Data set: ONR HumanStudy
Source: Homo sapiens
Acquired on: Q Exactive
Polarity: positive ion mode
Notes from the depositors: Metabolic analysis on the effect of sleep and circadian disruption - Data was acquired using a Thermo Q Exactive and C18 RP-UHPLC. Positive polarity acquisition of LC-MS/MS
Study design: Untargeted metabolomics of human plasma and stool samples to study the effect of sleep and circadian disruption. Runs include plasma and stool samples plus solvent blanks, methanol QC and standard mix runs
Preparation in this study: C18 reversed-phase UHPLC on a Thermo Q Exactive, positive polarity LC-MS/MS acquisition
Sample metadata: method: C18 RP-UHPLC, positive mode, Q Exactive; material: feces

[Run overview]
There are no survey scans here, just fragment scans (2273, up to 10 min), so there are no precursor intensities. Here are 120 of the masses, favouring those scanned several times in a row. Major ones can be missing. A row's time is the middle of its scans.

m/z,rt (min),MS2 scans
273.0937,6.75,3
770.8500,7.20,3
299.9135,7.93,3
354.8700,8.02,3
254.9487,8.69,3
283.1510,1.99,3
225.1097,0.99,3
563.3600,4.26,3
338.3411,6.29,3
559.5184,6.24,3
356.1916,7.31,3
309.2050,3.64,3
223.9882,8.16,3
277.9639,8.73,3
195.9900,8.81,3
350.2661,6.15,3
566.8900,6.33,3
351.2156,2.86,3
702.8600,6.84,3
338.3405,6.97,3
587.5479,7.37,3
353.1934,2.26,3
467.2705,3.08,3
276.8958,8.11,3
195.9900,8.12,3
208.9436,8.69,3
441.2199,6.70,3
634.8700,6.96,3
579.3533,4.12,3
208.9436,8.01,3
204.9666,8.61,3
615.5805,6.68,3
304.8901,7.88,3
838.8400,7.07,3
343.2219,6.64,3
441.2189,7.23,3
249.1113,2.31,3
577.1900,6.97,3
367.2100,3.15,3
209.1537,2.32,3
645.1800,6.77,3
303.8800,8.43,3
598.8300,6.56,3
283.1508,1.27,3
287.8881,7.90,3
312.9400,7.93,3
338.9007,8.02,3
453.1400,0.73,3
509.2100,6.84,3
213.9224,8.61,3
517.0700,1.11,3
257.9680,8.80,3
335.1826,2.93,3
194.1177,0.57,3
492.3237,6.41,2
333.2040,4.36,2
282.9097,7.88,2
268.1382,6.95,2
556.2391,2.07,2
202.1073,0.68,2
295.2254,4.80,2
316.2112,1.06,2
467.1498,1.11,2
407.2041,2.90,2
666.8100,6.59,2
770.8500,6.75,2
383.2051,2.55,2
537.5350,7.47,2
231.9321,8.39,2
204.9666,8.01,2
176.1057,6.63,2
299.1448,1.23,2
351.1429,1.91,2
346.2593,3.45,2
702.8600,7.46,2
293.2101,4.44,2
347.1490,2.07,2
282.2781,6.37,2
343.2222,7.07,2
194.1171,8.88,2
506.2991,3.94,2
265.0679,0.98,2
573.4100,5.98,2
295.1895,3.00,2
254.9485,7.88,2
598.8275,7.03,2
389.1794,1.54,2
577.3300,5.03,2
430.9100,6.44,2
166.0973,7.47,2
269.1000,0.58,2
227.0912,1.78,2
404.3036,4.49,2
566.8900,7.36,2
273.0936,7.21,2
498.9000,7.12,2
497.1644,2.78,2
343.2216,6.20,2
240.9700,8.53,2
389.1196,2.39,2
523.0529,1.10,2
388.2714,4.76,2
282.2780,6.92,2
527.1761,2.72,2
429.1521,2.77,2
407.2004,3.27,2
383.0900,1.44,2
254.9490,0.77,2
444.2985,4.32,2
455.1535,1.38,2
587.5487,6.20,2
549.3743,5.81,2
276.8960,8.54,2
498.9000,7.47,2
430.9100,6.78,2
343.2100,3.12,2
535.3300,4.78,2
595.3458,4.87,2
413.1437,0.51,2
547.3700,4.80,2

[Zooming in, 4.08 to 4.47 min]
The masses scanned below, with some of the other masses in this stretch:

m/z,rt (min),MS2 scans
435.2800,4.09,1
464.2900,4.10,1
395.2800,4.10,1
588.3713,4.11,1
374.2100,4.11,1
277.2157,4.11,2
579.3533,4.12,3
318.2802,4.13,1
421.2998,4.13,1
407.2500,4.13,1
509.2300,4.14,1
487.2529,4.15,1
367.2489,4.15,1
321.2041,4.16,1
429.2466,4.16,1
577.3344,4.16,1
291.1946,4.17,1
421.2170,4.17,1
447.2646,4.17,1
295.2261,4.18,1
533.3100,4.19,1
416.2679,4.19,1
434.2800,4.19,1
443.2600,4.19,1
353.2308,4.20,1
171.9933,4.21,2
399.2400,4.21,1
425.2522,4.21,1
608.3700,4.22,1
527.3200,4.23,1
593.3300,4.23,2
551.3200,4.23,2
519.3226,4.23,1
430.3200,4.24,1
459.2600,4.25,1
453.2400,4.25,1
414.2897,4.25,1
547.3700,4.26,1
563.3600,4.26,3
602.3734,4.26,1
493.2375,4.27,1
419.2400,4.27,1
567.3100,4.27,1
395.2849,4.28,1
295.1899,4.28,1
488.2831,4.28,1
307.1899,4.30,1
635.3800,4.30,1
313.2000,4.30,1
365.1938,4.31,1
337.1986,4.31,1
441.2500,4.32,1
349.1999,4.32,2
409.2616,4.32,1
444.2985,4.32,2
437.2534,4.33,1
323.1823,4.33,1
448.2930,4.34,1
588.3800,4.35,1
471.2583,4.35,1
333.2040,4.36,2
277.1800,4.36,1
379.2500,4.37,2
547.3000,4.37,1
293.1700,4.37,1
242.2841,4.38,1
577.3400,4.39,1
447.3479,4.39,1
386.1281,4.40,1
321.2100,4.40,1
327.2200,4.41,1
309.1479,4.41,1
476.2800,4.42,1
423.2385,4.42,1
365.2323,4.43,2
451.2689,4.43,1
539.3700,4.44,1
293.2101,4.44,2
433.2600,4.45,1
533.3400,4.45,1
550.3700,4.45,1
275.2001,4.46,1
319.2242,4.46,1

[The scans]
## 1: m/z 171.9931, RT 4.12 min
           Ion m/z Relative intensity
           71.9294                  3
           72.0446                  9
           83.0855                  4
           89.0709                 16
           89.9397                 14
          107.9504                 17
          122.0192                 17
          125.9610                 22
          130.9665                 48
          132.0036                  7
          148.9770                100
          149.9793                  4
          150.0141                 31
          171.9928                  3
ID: Reads as inorganic or metal-containing ion. Estimated probability 0.80.

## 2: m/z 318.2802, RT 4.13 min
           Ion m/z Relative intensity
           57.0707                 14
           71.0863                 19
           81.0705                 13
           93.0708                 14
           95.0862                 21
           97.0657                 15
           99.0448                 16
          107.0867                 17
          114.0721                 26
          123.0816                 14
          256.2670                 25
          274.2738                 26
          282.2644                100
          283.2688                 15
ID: Fragments with one fitting formula: 107.0867 C8H11+, 95.0862 C7H11+, 93.0708 C7H9+, 71.0863 C5H11+, 57.0707 C4H9+.

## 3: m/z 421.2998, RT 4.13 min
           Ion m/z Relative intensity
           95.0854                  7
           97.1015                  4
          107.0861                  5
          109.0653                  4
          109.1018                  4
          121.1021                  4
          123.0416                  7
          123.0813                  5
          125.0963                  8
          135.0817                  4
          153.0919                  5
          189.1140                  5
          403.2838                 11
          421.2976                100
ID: Fragments with one fitting formula: 121.1021 C9H13+, 109.1018 C8H13+, 107.0861 C8H11+, 97.1015 C7H13+.

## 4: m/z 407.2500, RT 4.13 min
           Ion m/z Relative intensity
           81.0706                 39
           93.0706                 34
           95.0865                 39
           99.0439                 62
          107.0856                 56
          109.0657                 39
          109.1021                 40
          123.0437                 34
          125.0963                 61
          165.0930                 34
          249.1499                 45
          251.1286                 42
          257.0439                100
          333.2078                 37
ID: Fragments with one fitting formula: 109.1021 C8H13+, 107.0856 C8H11+, 95.0865 C7H11+, 93.0706 C7H9+, 81.0706 C6H9+.

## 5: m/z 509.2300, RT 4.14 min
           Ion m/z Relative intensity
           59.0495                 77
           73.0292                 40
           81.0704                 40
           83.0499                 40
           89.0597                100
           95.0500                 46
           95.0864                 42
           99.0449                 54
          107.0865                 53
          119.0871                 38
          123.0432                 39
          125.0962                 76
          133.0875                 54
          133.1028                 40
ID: Ion formula probably C24H38NaO10+. Another ion of the same compound would help confirm this. Estimated probability 0.55.

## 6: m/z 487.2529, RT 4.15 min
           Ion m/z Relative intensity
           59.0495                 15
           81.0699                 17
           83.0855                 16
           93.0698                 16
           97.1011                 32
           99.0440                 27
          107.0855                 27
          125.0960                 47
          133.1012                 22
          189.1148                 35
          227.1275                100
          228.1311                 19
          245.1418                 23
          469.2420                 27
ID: Neutral losses: H2O to 469.2420. Ion formula probably C24H39O10+.

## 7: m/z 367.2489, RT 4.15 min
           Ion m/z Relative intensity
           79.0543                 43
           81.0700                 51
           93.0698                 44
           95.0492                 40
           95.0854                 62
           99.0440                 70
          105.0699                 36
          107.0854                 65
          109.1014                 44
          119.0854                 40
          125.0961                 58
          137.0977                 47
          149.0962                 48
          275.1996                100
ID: Ion formula C21H35O5+; adduct and structure open. This scan alone may not settle the call. Estimated probability 0.94.

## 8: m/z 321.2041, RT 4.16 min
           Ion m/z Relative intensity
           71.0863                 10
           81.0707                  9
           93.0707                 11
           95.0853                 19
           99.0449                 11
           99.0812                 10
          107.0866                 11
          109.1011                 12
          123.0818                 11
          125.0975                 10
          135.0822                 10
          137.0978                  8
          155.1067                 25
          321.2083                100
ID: Fragments with one fitting formula: 123.0818 C8H11O+, 107.0866 C8H11+, 93.0707 C7H9+, 81.0707 C6H9+, 71.0863 C5H11+. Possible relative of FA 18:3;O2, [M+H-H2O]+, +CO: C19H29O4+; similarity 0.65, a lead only.

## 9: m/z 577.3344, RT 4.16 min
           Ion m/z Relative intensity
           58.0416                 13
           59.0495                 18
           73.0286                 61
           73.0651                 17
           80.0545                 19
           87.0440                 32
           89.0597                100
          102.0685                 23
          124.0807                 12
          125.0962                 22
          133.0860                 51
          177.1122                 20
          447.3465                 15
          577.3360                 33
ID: Fragments with one fitting formula: 89.0597 C4H9O2+, 87.0440 C4H7O2+, 73.0286 C3H5O2+, 59.0495 C3H7O+. Possible markers: 89.0597 (polyethylene glycol unit).

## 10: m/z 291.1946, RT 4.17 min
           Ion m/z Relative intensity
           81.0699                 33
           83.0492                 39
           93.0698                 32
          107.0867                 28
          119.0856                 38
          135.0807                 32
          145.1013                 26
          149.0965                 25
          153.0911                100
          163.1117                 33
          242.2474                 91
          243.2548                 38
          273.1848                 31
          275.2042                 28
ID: Neutral losses: H2O to 273.1848. Peaks explained: 163.1117 C11H15O+, 153.0911 C9H13O2+, 135.0807 C9H11O+, 119.0856 C9H11+, 83.0492 C5H7O+, 81.0699 C6H9+. Likely formula C18H26O3 ([M+H]+, ion C18H27O3+). Estimated probability 0.82.

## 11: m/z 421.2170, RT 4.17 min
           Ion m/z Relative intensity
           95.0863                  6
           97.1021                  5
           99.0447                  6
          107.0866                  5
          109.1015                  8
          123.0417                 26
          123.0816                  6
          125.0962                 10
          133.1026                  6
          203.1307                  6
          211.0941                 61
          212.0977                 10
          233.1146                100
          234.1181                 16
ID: Fragments with one fitting formula: 123.0816 C8H11O+, 109.1015 C8H13+, 107.0866 C8H11+, 95.0863 C7H11+.

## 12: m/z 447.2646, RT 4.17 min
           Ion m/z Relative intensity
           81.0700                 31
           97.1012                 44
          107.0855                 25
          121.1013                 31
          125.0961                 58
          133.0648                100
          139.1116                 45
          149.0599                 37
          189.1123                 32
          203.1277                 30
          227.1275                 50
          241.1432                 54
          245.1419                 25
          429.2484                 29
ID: Fragments with one fitting formula: 121.1013 C9H13+, 107.0855 C8H11+, 97.1012 C7H13+, 81.0700 C6H9+.

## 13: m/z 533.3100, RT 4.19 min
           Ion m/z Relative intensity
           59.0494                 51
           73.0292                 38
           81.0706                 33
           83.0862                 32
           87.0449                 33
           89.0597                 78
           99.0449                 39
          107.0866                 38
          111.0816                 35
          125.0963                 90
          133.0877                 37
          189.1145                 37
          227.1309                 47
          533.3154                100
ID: Fragment formulas: 107.0866 C8H11+, 99.0449 C5H7O2+, 73.0292 C3H5O2+, 59.0494 C3H7O+. Ion formula probably C30H45O8+. Estimated probability 0.57.

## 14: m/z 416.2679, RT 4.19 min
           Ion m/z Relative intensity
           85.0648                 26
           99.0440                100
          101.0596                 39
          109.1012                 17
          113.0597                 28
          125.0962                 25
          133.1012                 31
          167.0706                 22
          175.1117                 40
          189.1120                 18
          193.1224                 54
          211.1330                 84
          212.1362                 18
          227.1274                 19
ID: Assigned ions: 211.1330 C12H19O3+, 193.1224 C12H17O2+, 175.1117 C12H15O+, 99.0440 C5H7O2+. Likely formula C21H34O7 ([M+NH4]+, ion C21H38NO7+). Estimated probability 0.97.

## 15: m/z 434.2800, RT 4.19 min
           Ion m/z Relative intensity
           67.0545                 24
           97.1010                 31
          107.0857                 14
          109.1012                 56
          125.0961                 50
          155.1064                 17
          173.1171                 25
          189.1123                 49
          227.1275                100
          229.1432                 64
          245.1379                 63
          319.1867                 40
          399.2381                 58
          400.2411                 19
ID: Fragments with one fitting formula: 109.1012 C8H13+, 107.0857 C8H11+, 97.1010 C7H13+, 67.0545 C5H7+.

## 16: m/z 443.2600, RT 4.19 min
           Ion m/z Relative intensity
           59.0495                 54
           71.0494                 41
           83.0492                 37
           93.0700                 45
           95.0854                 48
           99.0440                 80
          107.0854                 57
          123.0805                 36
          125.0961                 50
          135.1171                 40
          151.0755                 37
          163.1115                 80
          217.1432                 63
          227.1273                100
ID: Ion formula probably C23H39O8+. Estimated probability 0.56.

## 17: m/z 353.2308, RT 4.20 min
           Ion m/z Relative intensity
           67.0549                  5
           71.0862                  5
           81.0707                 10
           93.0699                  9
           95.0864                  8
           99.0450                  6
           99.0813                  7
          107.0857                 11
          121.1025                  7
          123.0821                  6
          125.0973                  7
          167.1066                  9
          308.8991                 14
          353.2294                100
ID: Likely formula C20H32O5 ([M+H]+, ion C20H33O5+). This scan alone may not settle the call. Estimated probability 0.76.

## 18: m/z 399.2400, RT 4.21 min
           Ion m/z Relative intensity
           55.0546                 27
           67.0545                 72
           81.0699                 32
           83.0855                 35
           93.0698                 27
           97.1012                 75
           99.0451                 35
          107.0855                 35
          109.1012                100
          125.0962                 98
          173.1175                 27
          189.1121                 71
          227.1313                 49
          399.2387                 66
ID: Elutes with scan 14, and together they fit one molecule, C21H34O7, as [M+NH4]+ there and [M+H]+ here. So this ion is probably C21H35O7+.

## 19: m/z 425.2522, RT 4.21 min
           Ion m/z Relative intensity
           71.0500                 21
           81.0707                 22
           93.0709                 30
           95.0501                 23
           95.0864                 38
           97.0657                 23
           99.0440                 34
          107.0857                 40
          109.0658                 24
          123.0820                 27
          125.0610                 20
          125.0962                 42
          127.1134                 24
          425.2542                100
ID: Ion formula probably C23H37O7+. This scan alone may not settle the call. Estimated probability 0.81.

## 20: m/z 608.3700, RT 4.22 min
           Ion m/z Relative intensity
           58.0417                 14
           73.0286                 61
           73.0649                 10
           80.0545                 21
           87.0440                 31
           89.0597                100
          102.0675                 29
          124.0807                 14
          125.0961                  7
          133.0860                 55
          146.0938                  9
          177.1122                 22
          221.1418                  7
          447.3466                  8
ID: Fragments with one fitting formula: 89.0597 C4H9O2+, 87.0440 C4H7O2+, 73.0286 C3H5O2+. Possible markers: 89.0597 (polyethylene glycol unit).

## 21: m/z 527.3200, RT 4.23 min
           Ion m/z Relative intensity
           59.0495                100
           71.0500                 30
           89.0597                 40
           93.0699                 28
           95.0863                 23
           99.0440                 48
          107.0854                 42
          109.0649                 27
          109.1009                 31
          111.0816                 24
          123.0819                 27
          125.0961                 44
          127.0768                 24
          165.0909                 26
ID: Fragments: 107.0854 C8H11+, 99.0440 C5H7O2+, 59.0495 C3H7O+. Likely formula C28H46O9 ([M+H]+, ion C28H47O9+). Estimated probability 0.78.

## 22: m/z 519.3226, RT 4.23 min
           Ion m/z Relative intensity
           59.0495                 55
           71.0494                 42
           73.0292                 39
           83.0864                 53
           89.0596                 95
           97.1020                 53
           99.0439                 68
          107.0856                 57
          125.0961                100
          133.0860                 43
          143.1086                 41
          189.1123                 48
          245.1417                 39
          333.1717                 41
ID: Fragments with one fitting formula: 107.0856 C8H11+, 97.1020 C7H13+, 89.0596 C4H9O2+, 83.0864 C6H11+, 59.0495 C3H7O+. Possible markers: 89.0596 (polyethylene glycol unit).

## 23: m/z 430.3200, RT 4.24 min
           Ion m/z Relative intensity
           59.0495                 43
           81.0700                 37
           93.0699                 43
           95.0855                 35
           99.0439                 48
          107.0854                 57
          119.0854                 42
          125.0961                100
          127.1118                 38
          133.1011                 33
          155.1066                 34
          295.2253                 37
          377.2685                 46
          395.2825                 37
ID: Neutral losses: H2O + NH3 to 395.2825. Likely formula C23H40O6 ([M+NH4]+, ion C23H44NO6+). Estimated probability 0.77.

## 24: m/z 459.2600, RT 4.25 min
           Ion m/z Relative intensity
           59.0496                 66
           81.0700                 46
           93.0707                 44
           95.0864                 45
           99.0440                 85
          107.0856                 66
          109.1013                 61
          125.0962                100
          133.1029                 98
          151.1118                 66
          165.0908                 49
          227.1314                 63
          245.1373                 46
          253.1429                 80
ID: Ion formula C23H39O9+; adduct and structure open. Another ion of the same compound would help confirm this. Estimated probability 0.94.

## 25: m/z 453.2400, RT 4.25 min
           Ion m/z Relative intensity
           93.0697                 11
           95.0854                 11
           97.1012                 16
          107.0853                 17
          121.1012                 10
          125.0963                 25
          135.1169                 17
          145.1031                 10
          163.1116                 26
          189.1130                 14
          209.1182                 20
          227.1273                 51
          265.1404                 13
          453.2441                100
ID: Fragments with one fitting formula: 135.1169 C10H15+, 121.1012 C9H13+, 97.1012 C7H13+.

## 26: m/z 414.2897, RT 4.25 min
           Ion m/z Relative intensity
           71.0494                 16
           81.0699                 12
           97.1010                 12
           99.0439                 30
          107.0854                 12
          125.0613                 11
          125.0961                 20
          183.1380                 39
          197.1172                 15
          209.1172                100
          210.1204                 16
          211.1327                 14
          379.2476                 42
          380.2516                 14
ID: Fragments with one fitting formula: 97.1010 C7H13+, 81.0699 C6H9+.

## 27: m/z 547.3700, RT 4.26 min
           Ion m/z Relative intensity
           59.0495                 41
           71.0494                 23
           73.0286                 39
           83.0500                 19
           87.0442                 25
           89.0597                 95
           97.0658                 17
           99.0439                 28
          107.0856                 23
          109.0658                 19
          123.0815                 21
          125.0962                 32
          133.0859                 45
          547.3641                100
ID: Fragments with one fitting formula: 107.0856 C8H11+, 89.0597 C4H9O2+, 87.0442 C4H7O2+, 73.0286 C3H5O2+, 59.0495 C3H7O+. Possible markers: 89.0597 (polyethylene glycol unit).

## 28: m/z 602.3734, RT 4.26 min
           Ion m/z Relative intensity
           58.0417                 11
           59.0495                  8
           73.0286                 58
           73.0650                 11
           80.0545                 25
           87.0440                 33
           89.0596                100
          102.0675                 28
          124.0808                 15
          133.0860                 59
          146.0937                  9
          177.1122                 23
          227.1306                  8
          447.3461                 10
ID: Fragments with one fitting formula: 89.0596 C4H9O2+, 87.0440 C4H7O2+, 73.0286 C3H5O2+, 59.0495 C3H7O+. Possible markers: 89.0596 (polyethylene glycol unit).

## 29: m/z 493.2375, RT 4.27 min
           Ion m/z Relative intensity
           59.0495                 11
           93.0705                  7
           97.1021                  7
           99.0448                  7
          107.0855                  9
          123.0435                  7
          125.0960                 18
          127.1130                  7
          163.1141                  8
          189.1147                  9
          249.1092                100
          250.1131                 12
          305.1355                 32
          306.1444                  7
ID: Assigned ions: 249.1092 C12H18NaO4+, 107.0855 C8H11+, 93.0705 C7H9+, 59.0495 C3H7O+. Likely formula C24H38O9 ([M+Na]+, ion C24H38NaO9+). Estimated probability 0.84.

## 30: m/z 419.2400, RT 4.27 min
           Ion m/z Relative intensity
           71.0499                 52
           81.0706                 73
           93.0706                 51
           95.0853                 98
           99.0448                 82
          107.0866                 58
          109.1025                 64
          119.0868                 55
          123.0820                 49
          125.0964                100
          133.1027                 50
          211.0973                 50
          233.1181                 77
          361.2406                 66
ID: Fragments with one fitting formula: 109.1025 C8H13+, 107.0866 C8H11+, 93.0706 C7H9+, 81.0706 C6H9+. Tentative formulas, best first: C24H35O6+ 0.25. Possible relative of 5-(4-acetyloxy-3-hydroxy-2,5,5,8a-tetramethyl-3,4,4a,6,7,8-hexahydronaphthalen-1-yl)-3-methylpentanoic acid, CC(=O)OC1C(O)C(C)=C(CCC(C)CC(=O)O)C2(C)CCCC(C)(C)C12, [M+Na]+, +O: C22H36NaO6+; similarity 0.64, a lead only.

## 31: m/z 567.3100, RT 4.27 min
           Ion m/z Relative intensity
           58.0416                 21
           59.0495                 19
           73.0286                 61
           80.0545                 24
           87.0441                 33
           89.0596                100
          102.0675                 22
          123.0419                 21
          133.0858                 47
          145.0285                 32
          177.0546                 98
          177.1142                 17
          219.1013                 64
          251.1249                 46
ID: Fragments with one fitting formula: 89.0596 C4H9O2+, 87.0441 C4H7O2+, 73.0286 C3H5O2+, 59.0495 C3H7O+. Possible markers: 89.0596 (polyethylene glycol unit).

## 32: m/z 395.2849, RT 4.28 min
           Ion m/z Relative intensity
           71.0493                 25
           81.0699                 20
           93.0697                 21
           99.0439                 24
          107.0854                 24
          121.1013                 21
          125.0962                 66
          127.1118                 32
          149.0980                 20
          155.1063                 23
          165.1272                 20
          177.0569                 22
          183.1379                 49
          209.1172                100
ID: Comes out with scan 23, and the two masses fit one molecule, C23H40O6, as [M+NH4]+ there and [M+H-H2O]+ here. From this scan alone: Fragments with one fitting formula: 121.1013 C9H13+, 81.0699 C6H9+. Tentative formulas, best first: C20H43O5S+ 0.10.

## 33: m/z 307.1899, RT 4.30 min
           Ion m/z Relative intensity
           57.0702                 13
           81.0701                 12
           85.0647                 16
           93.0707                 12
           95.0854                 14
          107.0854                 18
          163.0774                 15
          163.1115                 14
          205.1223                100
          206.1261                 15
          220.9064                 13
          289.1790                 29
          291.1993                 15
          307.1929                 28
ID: Assigned product ions: 289.1790 C18H25O3+, 205.1223 C13H17O2+, 163.1115 C11H15O+, 107.0854 C8H11+, 95.0854 C7H11+, 85.0647 C5H9O+. Ion formula C18H27O4+; adduct and structure open. Estimated probability 1.00.

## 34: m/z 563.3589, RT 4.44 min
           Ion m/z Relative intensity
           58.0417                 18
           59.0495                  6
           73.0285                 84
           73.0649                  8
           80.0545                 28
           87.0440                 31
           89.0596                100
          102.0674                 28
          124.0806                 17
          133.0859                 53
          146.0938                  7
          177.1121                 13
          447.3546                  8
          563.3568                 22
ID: Fragments with one fitting formula: 89.0596 C4H9O2+, 87.0440 C4H7O2+, 73.0285 C3H5O2+, 59.0495 C3H7O+. Possible markers: 89.0596 (polyethylene glycol unit).

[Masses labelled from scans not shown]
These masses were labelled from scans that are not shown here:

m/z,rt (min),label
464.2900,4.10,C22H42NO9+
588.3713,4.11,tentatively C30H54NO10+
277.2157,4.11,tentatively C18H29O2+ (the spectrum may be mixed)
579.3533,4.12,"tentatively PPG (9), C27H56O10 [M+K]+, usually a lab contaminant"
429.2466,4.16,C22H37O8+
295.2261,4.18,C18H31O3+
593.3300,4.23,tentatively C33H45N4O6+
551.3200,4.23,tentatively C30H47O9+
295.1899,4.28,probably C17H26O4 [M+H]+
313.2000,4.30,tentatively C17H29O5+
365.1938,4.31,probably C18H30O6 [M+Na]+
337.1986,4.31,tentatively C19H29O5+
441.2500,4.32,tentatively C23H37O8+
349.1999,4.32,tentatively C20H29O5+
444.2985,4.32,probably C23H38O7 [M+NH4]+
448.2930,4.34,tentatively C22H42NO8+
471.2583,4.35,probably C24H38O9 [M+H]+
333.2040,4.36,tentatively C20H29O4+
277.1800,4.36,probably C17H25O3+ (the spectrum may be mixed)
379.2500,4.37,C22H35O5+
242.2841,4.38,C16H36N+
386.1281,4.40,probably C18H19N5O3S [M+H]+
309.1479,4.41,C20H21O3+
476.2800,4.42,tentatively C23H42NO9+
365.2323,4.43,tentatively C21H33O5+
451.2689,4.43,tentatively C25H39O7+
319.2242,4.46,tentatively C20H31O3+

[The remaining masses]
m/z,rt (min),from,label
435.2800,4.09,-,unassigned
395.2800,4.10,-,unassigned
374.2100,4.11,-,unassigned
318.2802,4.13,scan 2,unassigned
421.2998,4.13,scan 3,unassigned
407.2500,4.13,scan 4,unassigned
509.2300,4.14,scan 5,tentatively C24H38NaO10+
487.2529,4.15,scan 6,tentatively C24H39O10+
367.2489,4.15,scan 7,probably C21H35O5+
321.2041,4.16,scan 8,unassigned
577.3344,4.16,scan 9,unassigned
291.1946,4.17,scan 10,probably C18H26O3 [M+H]+
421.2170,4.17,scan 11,unassigned
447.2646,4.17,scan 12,unassigned
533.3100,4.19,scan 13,tentatively C30H45O8+
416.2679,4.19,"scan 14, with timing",probably [M+NH4]+ of the molecule that gives 399.2400 (C21H34O7)
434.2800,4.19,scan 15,unassigned
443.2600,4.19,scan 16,tentatively C23H39O8+
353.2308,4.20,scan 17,probably C20H32O5 [M+H]+
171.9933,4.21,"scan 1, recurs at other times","probably an inorganic or metal-containing ion (perhaps background, or a peak's tail)"
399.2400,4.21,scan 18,probably C21H34O7 [M+H]+
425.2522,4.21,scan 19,tentatively C23H37O7+
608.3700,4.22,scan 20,unassigned
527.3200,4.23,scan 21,probably C28H46O9 [M+H]+
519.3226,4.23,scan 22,unassigned
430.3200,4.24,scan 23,probably C23H40O6 [M+NH4]+
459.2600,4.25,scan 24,probably C23H39O9+
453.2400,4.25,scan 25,unassigned
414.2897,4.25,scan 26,unassigned
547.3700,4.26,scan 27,unassigned
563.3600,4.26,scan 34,unassigned
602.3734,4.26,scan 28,unassigned
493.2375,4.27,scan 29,probably C24H38O9 [M+Na]+
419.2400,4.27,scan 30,unassigned
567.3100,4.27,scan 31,unassigned
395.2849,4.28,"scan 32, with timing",probably [M+H-H2O]+ of the molecule that gives 430.3200 (C23H40O6)
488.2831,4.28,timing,probably [M+NH4]+ of the molecule that gives 493.2375 (C24H38O9)
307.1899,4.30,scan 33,C18H27O4+
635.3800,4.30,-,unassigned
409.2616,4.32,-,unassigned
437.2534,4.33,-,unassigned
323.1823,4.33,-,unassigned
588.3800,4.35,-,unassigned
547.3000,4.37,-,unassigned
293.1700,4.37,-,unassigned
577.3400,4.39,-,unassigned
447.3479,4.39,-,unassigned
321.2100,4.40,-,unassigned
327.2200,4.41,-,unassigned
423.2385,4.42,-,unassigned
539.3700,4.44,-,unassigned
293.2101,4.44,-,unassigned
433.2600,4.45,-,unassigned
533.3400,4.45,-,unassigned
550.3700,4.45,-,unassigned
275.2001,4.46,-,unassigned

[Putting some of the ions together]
- At 4.21 min, 2 masses probably come from one molecule, C21H34O7: 399.2400 [M+H]+ and 416.2679 [M+NH4]+.
- At 4.24 min, 2 masses probably come from one molecule, C23H40O6: 430.3200 [M+NH4]+ and 395.2849 [M+H-H2O]+.
- At 4.27 min, 2 masses probably come from one molecule, C24H38O9: 493.2375 [M+Na]+ and 488.2831 [M+NH4]+.